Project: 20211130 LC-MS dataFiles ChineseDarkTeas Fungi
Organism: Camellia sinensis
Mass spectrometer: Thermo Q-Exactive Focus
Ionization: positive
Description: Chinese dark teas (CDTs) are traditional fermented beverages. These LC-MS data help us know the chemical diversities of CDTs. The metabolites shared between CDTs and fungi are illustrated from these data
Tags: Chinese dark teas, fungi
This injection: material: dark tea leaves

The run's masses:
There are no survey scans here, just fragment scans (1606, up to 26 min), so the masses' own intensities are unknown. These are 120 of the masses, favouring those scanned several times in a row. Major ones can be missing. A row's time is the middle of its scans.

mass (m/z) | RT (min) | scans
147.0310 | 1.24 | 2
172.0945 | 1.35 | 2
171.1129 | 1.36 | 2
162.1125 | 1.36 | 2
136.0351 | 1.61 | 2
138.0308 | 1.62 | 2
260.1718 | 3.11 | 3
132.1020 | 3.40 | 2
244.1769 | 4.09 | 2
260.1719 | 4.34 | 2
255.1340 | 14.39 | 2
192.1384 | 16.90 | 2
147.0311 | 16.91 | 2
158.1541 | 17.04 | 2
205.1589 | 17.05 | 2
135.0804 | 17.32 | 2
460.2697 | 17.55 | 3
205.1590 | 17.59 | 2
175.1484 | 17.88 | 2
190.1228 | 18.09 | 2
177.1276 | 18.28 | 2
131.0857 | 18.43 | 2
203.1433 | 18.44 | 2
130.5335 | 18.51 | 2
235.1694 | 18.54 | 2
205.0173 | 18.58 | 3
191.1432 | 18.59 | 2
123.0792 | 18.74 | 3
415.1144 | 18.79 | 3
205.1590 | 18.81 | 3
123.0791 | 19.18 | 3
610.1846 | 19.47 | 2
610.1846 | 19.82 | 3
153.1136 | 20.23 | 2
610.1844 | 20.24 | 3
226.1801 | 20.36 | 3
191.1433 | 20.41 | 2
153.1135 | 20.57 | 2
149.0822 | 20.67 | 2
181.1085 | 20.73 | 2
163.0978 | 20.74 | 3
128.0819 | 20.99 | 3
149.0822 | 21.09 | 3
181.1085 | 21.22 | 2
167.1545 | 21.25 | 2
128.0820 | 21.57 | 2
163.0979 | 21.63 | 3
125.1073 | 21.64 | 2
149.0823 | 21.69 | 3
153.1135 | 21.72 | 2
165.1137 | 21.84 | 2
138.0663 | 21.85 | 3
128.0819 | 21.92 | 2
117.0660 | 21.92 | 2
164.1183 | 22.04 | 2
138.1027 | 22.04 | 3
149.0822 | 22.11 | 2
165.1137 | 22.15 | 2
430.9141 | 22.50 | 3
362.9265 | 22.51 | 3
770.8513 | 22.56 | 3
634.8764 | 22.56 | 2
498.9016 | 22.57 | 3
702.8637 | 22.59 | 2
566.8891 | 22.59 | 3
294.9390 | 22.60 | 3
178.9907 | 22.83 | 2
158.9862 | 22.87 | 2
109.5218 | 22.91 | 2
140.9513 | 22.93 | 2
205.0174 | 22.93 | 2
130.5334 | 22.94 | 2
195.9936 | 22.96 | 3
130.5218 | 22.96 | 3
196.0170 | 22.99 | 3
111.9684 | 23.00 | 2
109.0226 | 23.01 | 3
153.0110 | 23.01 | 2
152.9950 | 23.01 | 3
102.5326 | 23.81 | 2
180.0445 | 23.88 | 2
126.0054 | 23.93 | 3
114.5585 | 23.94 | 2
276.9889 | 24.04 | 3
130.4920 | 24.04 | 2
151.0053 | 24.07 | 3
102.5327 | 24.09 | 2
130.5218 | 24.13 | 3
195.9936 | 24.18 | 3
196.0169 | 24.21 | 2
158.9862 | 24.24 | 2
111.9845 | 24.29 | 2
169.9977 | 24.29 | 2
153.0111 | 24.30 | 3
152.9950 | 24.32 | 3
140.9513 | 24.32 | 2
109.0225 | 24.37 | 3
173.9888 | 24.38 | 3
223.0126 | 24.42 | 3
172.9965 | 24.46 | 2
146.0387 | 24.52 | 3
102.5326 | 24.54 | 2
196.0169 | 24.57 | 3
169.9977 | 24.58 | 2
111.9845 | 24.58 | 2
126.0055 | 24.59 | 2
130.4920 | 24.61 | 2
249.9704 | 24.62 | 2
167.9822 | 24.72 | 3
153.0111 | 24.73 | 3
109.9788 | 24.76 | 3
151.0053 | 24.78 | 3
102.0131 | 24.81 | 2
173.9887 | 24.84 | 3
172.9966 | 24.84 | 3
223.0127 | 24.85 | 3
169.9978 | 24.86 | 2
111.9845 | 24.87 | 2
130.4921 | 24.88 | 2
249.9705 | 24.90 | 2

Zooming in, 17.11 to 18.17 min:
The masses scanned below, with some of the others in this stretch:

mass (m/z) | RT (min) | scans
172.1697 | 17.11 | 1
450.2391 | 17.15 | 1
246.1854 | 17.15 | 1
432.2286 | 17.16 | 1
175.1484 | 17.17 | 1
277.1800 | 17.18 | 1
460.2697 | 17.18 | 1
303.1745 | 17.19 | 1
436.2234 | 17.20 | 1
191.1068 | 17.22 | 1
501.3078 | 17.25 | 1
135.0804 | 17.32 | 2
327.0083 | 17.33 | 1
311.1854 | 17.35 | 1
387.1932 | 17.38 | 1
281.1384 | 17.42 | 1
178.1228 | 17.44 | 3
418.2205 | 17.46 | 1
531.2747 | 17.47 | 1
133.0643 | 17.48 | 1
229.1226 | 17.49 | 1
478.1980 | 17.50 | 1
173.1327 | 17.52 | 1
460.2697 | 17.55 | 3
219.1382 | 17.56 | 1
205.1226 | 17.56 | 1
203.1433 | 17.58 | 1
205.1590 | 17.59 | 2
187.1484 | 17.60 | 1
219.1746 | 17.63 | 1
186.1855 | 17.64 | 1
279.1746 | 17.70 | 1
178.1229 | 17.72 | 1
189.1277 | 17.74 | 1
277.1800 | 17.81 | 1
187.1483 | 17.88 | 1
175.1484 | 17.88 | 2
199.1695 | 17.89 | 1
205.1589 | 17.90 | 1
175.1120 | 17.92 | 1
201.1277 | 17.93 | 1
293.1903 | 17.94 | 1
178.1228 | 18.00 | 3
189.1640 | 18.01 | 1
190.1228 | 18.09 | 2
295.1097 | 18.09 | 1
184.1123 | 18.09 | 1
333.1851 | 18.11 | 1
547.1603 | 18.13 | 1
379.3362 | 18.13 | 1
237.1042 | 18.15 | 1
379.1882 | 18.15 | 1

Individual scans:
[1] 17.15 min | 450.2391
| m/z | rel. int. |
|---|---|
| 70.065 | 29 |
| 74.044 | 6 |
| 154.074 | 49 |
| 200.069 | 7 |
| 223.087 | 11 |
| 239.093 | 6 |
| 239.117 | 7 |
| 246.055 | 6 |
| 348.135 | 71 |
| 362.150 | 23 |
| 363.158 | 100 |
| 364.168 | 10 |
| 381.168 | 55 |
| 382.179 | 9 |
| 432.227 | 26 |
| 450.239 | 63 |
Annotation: Ion C26H32N3O4+, likely [M+H]+ of C26H31N3O4; structure open. Estimated probability 1.00. Likely class: Indoles and derivatives.
Structure candidates for C26H31N3O4 [M+H]+, most likely first: C=CC(C)(C)C12Nc3c(ccc4c3OC(C)(C)C=C4)C1(O)CC1C(=O)N3CCCC3C(=O)N12 (0.25) | notoamide D, C=CC(C)(C)C12Nc3c(ccc4c3C=CC(C)(C)O4)C1(O)CC1C(=O)N3CCCC3C(=O)N12 (0.10) | Asperversiamide K, C=CC(C)(C)C12Nc3cc4c(cc3C1(O)CC1C(=O)N3CCCC3C(=O)N12)C=CC(C)(C)O4 (0.03) | something else (0.62)
Assigned peaks: m/z 450.239 C26H32N3O4+ precursor | m/z 381.168 C21H23N3O4+• | m/z 363.158 C21H21N3O3+• | m/z 362.150 C21H20N3O3+ (loss of C5H12O) | m/z 348.135 C20H18N3O3+ | m/z 223.087 C14H11N2O+ | m/z 154.074 C7H10N2O2+• | m/z 70.065 C4H8N+

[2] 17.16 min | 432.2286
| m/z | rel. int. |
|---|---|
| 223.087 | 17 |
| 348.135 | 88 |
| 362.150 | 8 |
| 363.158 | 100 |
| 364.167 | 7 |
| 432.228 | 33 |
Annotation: Elutes with scan 1, and the two masses fit one molecule, C26H31N3O4, as [M+H]+ there and [M+H-H2O]+ here. So this ion is probably C26H30N3O3+.
Assigned peaks: m/z 432.228 C26H30N3O3+ precursor | m/z 364.167 C21H22N3O3+ (loss of C5H8) | m/z 363.158 C21H21N3O3+• | m/z 362.150 C21H20N3O3+ (loss of C5H10) | m/z 348.135 C20H18N3O3+ (loss of C6H12) | m/z 223.087 C14H11N2O+

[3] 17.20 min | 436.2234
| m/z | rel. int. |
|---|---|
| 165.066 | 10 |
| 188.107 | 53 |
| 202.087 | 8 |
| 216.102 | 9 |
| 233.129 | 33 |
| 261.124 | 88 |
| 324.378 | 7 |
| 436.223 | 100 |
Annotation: Ion C25H30N3O4+, likely [M+H]+ of C25H29N3O4; structure open. Estimated probability 0.88.
Assigned peaks: m/z 436.223 C25H30N3O4+ precursor | m/z 261.124 C14H17N2O3+ | m/z 233.129 C13H17N2O2+ | m/z 216.102 C13H14NO2+ | m/z 202.087 C12H12NO2+ | m/z 188.107 C12H14NO+ | m/z 165.066 C8H9N2O2+

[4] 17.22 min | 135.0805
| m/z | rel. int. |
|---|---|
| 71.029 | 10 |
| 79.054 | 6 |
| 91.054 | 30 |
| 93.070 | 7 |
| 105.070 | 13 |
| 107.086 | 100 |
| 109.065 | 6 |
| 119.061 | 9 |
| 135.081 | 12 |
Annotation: Composition C9H11O+; not identified further. Estimated probability 1.00. Likely class: Benzene and substituted derivatives.
Assigned peaks: m/z 135.081 C9H11O+ precursor | m/z 109.065 C7H9O+ (loss of C2H2) | m/z 107.086 C8H11+ (loss of CO) | m/z 105.070 C8H9+ (loss of CH2O) | m/z 93.070 C7H9+ (loss of C2H2O) | m/z 91.054 C7H7+ (loss of C2H4O) | m/z 79.054 C6H7+ (loss of C3H4O)

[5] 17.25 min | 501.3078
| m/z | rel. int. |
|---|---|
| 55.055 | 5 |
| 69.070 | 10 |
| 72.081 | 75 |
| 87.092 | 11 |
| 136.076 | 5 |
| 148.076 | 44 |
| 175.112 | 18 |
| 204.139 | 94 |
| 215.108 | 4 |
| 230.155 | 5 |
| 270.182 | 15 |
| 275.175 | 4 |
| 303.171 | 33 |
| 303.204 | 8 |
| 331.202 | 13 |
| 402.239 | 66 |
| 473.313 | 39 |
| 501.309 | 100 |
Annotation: Neutral losses: CO to 473.313. By mass alone: 136.076 C8H10NO+, 87.092 C4H11N2+, 72.081 C4H10N+, 69.070 C5H9+, 55.055 C4H7+. Formula candidates: C27H41N4O5+, score 0.36.

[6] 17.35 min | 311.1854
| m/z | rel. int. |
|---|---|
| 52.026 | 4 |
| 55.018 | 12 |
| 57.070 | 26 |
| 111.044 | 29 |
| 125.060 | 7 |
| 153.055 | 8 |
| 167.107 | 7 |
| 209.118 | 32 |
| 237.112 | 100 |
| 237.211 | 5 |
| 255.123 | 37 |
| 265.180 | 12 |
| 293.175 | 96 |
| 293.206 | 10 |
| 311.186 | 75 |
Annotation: Ion C17H27O5+, likely [M+H]+ of C17H26O5; structure open. Estimated probability 0.85.
Assigned peaks: m/z 311.186 C17H27O5+ precursor | m/z 293.175 C17H25O4+ (loss of H2O) | m/z 265.180 C16H25O3+ (loss of CH2O2) | m/z 255.123 C13H19O5+ (loss of C4H8) | m/z 237.112 C13H17O4+ (loss of C4H10O) | m/z 209.118 C12H17O3+ | m/z 167.107 C10H15O2+ | m/z 153.055 C8H9O3+ | m/z 125.060 C7H9O2+ | m/z 111.044 C6H7O2+ | m/z 57.070 C4H9+ | m/z 55.018 C3H3O+

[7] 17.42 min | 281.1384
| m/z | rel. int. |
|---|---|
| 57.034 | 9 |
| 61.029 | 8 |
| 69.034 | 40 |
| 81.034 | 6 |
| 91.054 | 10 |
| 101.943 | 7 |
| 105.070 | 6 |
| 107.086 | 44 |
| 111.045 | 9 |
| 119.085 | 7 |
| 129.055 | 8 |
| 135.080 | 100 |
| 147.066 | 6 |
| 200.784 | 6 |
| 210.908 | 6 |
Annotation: Composition C15H21O5+; not identified further. Estimated probability 1.00.
Structure candidates for C15H22O6 [M+H-H2O]+, most likely first: Cc1ccc(C2OC(CO)C(O)C(C(O)CO)O2)cc1C (0.27) | Cc1ccc(C2OCC(O)C(C(O)C(O)CO)O2)cc1C (0.09) | Cc1ccc(C2OCC(O)C(C(O)C(O)CO)O2)c(C)c1 (0.07) | something else (0.57)
Assigned peaks: m/z 147.066 C6H11O4+ | m/z 135.080 C9H11O+ | m/z 129.055 C6H9O3+ | m/z 119.085 C9H11+ | m/z 111.045 C6H7O2+ | m/z 107.086 C8H11+ | m/z 105.070 C8H9+ | m/z 91.054 C7H7+ | m/z 81.034 C5H5O+ | m/z 69.034 C4H5O+ | m/z 61.029 C2H5O2+ | m/z 57.034 C3H5O+

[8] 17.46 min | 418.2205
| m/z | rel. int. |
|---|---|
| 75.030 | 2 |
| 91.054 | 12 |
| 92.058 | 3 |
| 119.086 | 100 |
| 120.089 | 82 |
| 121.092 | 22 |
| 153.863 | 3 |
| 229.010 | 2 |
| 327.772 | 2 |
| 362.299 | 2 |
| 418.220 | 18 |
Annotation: By mass alone: 119.086 C9H11+, 91.054 C7H7+.

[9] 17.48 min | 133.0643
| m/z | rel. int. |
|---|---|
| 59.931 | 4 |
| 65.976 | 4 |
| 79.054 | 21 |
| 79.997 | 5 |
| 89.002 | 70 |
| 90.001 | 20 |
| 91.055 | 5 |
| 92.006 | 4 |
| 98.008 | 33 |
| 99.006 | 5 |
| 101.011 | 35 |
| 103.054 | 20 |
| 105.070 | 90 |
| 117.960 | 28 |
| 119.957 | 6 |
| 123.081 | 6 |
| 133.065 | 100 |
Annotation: Composition C9H9O+; not identified further. Estimated probability 1.00.
Assigned peaks: m/z 133.065 C9H9O+ precursor | m/z 105.070 C8H9+ (loss of CO) | m/z 103.054 C8H7+ (loss of CH2O) | m/z 91.055 C7H7+ (loss of C2H2O) | m/z 79.054 C6H7+ (loss of C3H2O)

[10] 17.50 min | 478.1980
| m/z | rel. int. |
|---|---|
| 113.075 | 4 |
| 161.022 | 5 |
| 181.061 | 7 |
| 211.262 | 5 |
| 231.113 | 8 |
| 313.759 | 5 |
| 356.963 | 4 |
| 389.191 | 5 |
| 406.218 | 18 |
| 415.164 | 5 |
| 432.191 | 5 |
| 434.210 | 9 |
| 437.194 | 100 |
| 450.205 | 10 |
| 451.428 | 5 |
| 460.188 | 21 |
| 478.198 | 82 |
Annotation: Tentative composition C26H28N3O6+.

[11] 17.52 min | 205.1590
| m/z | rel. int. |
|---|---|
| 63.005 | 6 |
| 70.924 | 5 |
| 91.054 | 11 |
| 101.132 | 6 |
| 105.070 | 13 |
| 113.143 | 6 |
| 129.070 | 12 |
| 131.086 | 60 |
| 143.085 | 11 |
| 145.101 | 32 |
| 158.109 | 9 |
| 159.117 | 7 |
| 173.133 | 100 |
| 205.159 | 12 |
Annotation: Composition C14H21O+; not identified further. Estimated probability 1.00.
Assigned peaks: m/z 205.159 C14H21O+ precursor | m/z 173.133 C13H17+ (loss of CH4O) | m/z 159.117 C12H15+ (loss of C2H6O) | m/z 145.101 C11H13+ (loss of C3H8O) | m/z 143.085 C11H11+ | m/z 131.086 C10H11+ (loss of C4H10O) | m/z 105.070 C8H9+ | m/z 101.132 C7H17+ | m/z 91.054 C7H7+

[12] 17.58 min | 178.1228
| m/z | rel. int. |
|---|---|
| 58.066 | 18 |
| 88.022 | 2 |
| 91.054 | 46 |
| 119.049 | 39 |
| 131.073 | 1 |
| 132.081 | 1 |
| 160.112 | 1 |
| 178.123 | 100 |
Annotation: Composition C11H16NO+; not identified further. Estimated probability 1.00.
Structure candidates for C11H16NO [M]+, most likely first: (3-formylphenyl)methyl-trimethylazanium, C[N+](C)(C)Cc1cccc(C=O)c1 (0.34) | (2-formylphenyl)methyl-trimethylazanium, C[N+](C)(C)Cc1ccccc1C=O (0.27) | trimethyl(phenacyl)azanium, C[N+](C)(C)CC(=O)c1ccccc1 (0.16) | (4-formylphenyl)methyl-trimethylazanium, C[N+](C)(C)Cc1ccc(C=O)cc1 (0.04) | something else (0.19)
Assigned peaks: m/z 178.123 C11H16NO+ precursor | m/z 119.049 C8H7O+ (loss of C3H9N) | m/z 91.054 C7H7+ (loss of C4H9NO) | m/z 58.066 C3H8N+

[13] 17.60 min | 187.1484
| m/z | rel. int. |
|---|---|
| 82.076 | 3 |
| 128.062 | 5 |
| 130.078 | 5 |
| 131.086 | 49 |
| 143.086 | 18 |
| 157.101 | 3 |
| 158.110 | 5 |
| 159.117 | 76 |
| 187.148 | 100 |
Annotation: Composition C14H19+; not identified further. Estimated probability 0.99.
Assigned peaks: m/z 187.148 C14H19+ precursor | m/z 159.117 C12H15+ (loss of C2H4) | m/z 157.101 C12H13+ (loss of C2H6) | m/z 143.086 C11H11+ (loss of C3H8) | m/z 131.086 C10H11+ (loss of C4H8)

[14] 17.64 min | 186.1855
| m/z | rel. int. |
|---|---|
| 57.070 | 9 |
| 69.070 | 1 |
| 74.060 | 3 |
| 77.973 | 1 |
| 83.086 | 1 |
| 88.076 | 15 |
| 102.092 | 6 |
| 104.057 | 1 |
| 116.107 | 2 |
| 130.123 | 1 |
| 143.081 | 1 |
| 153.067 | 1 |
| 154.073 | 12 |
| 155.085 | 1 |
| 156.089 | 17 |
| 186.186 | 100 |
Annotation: Composition C11H24NO+; not identified further. Estimated probability 1.00.
Assigned peaks: m/z 186.186 C11H24NO+ precursor | m/z 130.123 C7H16NO+ (loss of C4H8) | m/z 116.107 C6H14NO+ (loss of C5H10) | m/z 102.092 C5H12NO+ (loss of C6H12) | m/z 88.076 C4H10NO+ (loss of C7H14) | m/z 83.086 C6H11+ | m/z 74.060 C3H8NO+ | m/z 69.070 C5H9+ | m/z 57.070 C4H9+

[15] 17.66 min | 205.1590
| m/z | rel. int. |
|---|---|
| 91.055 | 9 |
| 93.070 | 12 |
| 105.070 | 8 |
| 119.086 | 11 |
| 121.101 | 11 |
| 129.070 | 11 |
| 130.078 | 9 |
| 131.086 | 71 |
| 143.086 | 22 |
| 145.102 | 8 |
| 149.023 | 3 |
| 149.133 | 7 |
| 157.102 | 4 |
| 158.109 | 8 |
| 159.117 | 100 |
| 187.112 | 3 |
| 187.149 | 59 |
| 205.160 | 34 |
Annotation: Composition C14H21O+; not identified further. Estimated probability 1.00.
Assigned peaks: m/z 205.160 C14H21O+ precursor | m/z 187.149 C14H19+ (loss of H2O) | m/z 159.117 C12H15+ (loss of C2H6O) | m/z 149.133 C11H17+ (loss of C3H4O) | m/z 145.102 C11H13+ (loss of C3H8O) | m/z 143.086 C11H11+ | m/z 131.086 C10H11+ (loss of C4H10O) | m/z 121.101 C9H13+ (loss of C5H8O) | m/z 119.086 C9H11+ (loss of C5H10O) | m/z 105.070 C8H9+ | m/z 93.070 C7H9+ | m/z 91.055 C7H7+

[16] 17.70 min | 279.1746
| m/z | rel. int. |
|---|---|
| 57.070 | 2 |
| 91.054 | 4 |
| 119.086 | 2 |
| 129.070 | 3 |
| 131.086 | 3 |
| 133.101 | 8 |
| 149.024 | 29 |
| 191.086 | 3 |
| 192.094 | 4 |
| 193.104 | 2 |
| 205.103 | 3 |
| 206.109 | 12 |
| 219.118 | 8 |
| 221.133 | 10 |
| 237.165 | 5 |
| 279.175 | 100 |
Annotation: Neutral losses: C2H2O to 237.165. By mass alone: 133.101 C10H13+, 131.086 C10H11+, 129.070 C10H9+, 119.086 C9H11+, 91.054 C7H7+, 57.070 C4H9+.

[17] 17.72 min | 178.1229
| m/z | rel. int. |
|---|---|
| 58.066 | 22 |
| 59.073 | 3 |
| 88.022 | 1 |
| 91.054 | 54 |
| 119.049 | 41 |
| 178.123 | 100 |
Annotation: Composition C11H16NO+; not identified further. Estimated probability 1.00.
Structure candidates for C11H16NO [M]+, most likely first: (3-formylphenyl)methyl-trimethylazanium, C[N+](C)(C)Cc1cccc(C=O)c1 (0.34) | (2-formylphenyl)methyl-trimethylazanium, C[N+](C)(C)Cc1ccccc1C=O (0.27) | trimethyl(phenacyl)azanium, C[N+](C)(C)CC(=O)c1ccccc1 (0.16) | (4-formylphenyl)methyl-trimethylazanium, C[N+](C)(C)Cc1ccc(C=O)cc1 (0.04) | something else (0.19)
Assigned peaks: m/z 178.123 C11H16NO+ precursor | m/z 119.049 C8H7O+ (loss of C3H9N) | m/z 91.054 C7H7+ (loss of C4H9NO) | m/z 58.066 C3H8N+

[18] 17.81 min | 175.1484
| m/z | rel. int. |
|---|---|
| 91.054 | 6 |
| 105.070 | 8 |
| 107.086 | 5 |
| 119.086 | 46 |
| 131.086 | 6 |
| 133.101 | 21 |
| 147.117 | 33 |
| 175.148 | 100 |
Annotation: Composition C13H19+; not identified further. Estimated probability 1.00.
Structure candidates for C13H20O [M+H-H2O]+, most likely first: 2,5,5-trimethyl-1,3,6,7-tetrahydronaphthalen-2-ol, CC1(O)CC=C2C(=CCCC2(C)C)C1 (0.12) | CC1=CC2=CC(O)CC(C)(C)C2CC1 (in silico) (0.03) | something else (0.85)
Assigned peaks: m/z 175.148 C13H19+ precursor | m/z 147.117 C11H15+ (loss of C2H4) | m/z 133.101 C10H13+ (loss of C3H6) | m/z 131.086 C10H11+ (loss of C3H8) | m/z 119.086 C9H11+ (loss of C4H8) | m/z 107.086 C8H11+ (loss of C5H8) | m/z 105.070 C8H9+ (loss of C5H10) | m/z 91.054 C7H7+ (loss of C6H12)

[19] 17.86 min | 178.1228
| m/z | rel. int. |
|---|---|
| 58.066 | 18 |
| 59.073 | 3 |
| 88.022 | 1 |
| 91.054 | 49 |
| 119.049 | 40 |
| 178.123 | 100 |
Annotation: Composition C11H16NO+; not identified further. Estimated probability 1.00.
Structure candidates for C11H16NO [M]+, most likely first: (3-formylphenyl)methyl-trimethylazanium, C[N+](C)(C)Cc1cccc(C=O)c1 (0.34) | (2-formylphenyl)methyl-trimethylazanium, C[N+](C)(C)Cc1ccccc1C=O (0.27) | trimethyl(phenacyl)azanium, C[N+](C)(C)CC(=O)c1ccccc1 (0.16) | (4-formylphenyl)methyl-trimethylazanium, C[N+](C)(C)Cc1ccc(C=O)cc1 (0.04) | something else (0.19)
Assigned peaks: m/z 178.123 C11H16NO+ precursor | m/z 119.049 C8H7O+ (loss of C3H9N) | m/z 91.054 C7H7+ (loss of C4H9NO) | m/z 58.066 C3H8N+

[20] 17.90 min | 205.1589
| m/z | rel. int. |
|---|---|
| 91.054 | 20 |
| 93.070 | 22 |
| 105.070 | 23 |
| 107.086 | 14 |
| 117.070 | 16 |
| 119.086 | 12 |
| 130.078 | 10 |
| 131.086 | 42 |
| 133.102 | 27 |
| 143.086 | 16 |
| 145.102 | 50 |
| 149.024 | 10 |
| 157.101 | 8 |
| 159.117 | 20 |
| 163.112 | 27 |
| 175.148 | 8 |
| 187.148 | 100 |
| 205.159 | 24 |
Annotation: Composition C14H21O+; not identified further. Estimated probability 1.00.
Structure candidates for C14H22O2 [M+H-H2O]+, most likely first: 1-[3-(2-hydroxy-2-methylpropyl)phenyl]-2-methylpropan-2-ol, CC(C)(O)Cc1cccc(CC(C)(C)O)c1 (0.06) | 1-[4-(2-hydroxy-2-methylpropyl)phenyl]-2-methylpropan-2-ol, CC(C)(O)Cc1ccc(CC(C)(C)O)cc1 (0.04) | 1-[4-(1-hydroxy-2-methylpropyl)phenyl]-2-methylpropan-1-ol, CC(C)C(O)c1ccc(C(O)C(C)C)cc1 (0.03) | something else (0.87)
Assigned peaks: m/z 205.159 C14H21O+ precursor | m/z 187.148 C14H19+ (loss of H2O) | m/z 175.148 C13H19+ (loss of CH2O) | m/z 163.112 C11H15O+ (loss of C3H6) | m/z 159.117 C12H15+ (loss of C2H6O) | m/z 157.101 C12H13+ | m/z 145.102 C11H13+ (loss of C3H8O) | m/z 143.086 C11H11+ | m/z 133.102 C10H13+ (loss of C4H8O) | m/z 131.086 C10H11+ (loss of C4H10O) | m/z 119.086 C9H11+ (loss of C5H10O) | m/z 117.070 C9H9+ (loss of C5H12O) | m/z 107.086 C8H11+ (loss of C6H10O) | m/z 105.070 C8H9+ | m/z 93.070 C7H9+ | m/z 91.054 C7H7+

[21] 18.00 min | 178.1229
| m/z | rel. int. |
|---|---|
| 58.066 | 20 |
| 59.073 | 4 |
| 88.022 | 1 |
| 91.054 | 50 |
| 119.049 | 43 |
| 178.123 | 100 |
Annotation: Composition C11H16NO+; not identified further. Estimated probability 1.00.
Structure candidates for C11H16NO [M]+, most likely first: (3-formylphenyl)methyl-trimethylazanium, C[N+](C)(C)Cc1cccc(C=O)c1 (0.34) | (2-formylphenyl)methyl-trimethylazanium, C[N+](C)(C)Cc1ccccc1C=O (0.27) | trimethyl(phenacyl)azanium, C[N+](C)(C)CC(=O)c1ccccc1 (0.16) | (4-formylphenyl)methyl-trimethylazanium, C[N+](C)(C)Cc1ccc(C=O)cc1 (0.04) | something else (0.19)
Assigned peaks: m/z 178.123 C11H16NO+ precursor | m/z 119.049 C8H7O+ (loss of C3H9N) | m/z 91.054 C7H7+ (loss of C4H9NO) | m/z 58.066 C3H8N+

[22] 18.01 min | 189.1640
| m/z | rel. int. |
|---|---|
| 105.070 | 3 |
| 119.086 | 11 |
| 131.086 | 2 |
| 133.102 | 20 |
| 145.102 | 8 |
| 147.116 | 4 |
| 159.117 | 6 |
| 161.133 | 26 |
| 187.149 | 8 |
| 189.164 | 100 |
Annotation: Composition C14H21+; not identified further. Estimated probability 1.00.
Assigned peaks: m/z 189.164 C14H21+ precursor | m/z 161.133 C12H17+ (loss of C2H4) | m/z 159.117 C12H15+ (loss of C2H6) | m/z 147.116 C11H15+ (loss of C3H6) | m/z 145.102 C11H13+ (loss of C3H8) | m/z 133.102 C10H13+ (loss of C4H8) | m/z 131.086 C10H11+ (loss of C4H10) | m/z 119.086 C9H11+ (loss of C5H10) | m/z 105.070 C8H9+ (loss of C6H12)

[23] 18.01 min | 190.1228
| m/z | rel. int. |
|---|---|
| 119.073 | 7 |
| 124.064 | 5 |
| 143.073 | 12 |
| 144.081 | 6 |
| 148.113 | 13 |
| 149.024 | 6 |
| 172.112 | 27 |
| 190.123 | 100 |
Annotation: Composition C12H16NO+; not identified further. Estimated probability 0.99.
Assigned peaks: m/z 190.123 C12H16NO+ precursor | m/z 172.112 C12H14N+ (loss of H2O) | m/z 148.113 C10H14N+ (loss of C2H2O) | m/z 144.081 C10H10N+ (loss of C2H6O) | m/z 143.073 C10H9N+• | m/z 119.073 C8H9N+•

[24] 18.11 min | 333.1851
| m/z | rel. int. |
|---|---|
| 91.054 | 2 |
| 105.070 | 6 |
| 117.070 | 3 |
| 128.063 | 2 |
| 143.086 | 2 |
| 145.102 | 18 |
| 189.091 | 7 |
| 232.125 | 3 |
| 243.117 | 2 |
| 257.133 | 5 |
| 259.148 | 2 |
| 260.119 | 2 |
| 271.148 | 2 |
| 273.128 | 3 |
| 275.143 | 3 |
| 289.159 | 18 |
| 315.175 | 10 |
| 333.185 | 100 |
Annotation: Composition C23H25O2+; not identified further. Estimated probability 0.90.
Assigned peaks: m/z 333.185 C23H25O2+ precursor | m/z 315.175 C23H23O+ (loss of H2O) | m/z 289.159 C21H21O+ (loss of C2H4O) | m/z 275.143 C20H19O+ (loss of C3H6O) | m/z 273.128 C20H17O+ (loss of C3H8O) | m/z 259.148 C20H19+ (loss of C3H6O2) | m/z 257.133 C20H17+ (loss of C3H8O2) | m/z 243.117 C19H15+ (loss of C4H10O2) | m/z 232.125 C18H16+• | m/z 189.091 C12H13O2+ | m/z 145.102 C11H13+ | m/z 143.086 C11H11+ | m/z 128.063 C10H8+• | m/z 117.070 C9H9+ | m/z 105.070 C8H9+ | m/z 91.054 C7H7+

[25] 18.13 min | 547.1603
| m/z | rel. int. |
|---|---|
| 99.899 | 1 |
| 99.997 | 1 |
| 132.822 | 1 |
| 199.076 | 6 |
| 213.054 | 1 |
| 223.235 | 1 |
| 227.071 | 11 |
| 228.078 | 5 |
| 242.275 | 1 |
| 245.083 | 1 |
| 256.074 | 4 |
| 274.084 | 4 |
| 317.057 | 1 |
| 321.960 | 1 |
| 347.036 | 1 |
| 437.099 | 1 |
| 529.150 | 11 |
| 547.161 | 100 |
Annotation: Neutral losses: H2O to 529.150.

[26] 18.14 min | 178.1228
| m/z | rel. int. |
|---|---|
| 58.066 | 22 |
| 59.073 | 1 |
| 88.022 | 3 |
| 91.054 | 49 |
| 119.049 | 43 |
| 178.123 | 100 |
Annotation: Composition C11H16NO+; not identified further. Estimated probability 1.00. Likely class: Benzene and substituted derivatives.
Structure candidates for C11H16NO [M]+, most likely first: (3-formylphenyl)methyl-trimethylazanium, C[N+](C)(C)Cc1cccc(C=O)c1 (0.34) | (2-formylphenyl)methyl-trimethylazanium, C[N+](C)(C)Cc1ccccc1C=O (0.27) | trimethyl(phenacyl)azanium, C[N+](C)(C)CC(=O)c1ccccc1 (0.16) | (4-formylphenyl)methyl-trimethylazanium, C[N+](C)(C)Cc1ccc(C=O)cc1 (0.04) | something else (0.19)
Assigned peaks: m/z 178.123 C11H16NO+ precursor | m/z 119.049 C8H7O+ (loss of C3H9N) | m/z 91.054 C7H7+ (loss of C4H9NO) | m/z 58.066 C3H8N+

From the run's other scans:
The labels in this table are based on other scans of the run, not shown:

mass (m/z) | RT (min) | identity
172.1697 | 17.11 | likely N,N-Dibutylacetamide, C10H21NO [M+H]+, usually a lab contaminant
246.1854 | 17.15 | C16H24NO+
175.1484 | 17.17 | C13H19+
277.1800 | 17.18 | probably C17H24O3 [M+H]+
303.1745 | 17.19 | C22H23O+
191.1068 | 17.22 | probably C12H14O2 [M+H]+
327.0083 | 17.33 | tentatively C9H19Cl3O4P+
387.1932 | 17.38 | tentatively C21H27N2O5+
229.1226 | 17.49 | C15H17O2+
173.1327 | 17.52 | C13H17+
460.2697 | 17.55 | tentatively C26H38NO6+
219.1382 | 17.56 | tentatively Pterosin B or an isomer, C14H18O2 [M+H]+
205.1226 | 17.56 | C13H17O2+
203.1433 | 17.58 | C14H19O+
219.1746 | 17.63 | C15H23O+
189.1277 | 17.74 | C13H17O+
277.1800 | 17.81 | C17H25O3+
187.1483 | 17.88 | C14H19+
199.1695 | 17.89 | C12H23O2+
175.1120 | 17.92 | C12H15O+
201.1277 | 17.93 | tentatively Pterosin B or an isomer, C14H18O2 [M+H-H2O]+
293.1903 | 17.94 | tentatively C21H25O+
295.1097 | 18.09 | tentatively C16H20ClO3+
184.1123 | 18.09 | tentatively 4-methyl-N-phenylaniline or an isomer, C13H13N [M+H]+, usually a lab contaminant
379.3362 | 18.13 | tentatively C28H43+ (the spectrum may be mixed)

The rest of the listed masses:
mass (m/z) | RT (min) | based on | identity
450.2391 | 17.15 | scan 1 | probably C26H31N3O4 [M+H]+
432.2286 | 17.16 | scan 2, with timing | probably [M+H-H2O]+ of the molecule that gives 450.2391 (C26H31N3O4)
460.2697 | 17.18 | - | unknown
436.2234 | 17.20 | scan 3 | probably C25H29N3O4 [M+H]+
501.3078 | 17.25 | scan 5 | unknown
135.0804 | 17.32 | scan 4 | C9H11O+
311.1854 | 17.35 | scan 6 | probably C17H26O5 [M+H]+
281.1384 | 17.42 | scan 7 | C15H21O5+
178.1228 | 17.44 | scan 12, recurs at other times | C11H16NO+ (perhaps background, or a peak's tail)
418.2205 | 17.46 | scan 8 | unknown
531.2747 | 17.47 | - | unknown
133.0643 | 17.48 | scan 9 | C9H9O+
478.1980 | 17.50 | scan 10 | tentatively C26H28N3O6+
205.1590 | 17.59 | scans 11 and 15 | C14H21O+
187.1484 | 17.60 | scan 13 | C14H19+
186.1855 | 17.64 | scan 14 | C11H24NO+
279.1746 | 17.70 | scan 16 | unknown
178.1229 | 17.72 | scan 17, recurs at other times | C11H16NO+ (perhaps background, or a peak's tail)
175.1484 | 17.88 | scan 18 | C13H19+
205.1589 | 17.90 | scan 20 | C14H21O+
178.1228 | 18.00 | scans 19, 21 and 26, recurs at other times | C11H16NO+ (perhaps background, or a peak's tail)
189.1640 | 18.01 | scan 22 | C14H21+
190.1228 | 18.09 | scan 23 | C12H16NO+
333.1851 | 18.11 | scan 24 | C23H25O2+
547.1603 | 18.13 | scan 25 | unknown
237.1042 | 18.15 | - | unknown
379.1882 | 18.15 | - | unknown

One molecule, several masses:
- At 17.15 min, 2 masses probably come from one molecule, C26H31N3O4: 450.2391 [M+H]+ and 432.2286 [M+H-H2O]+.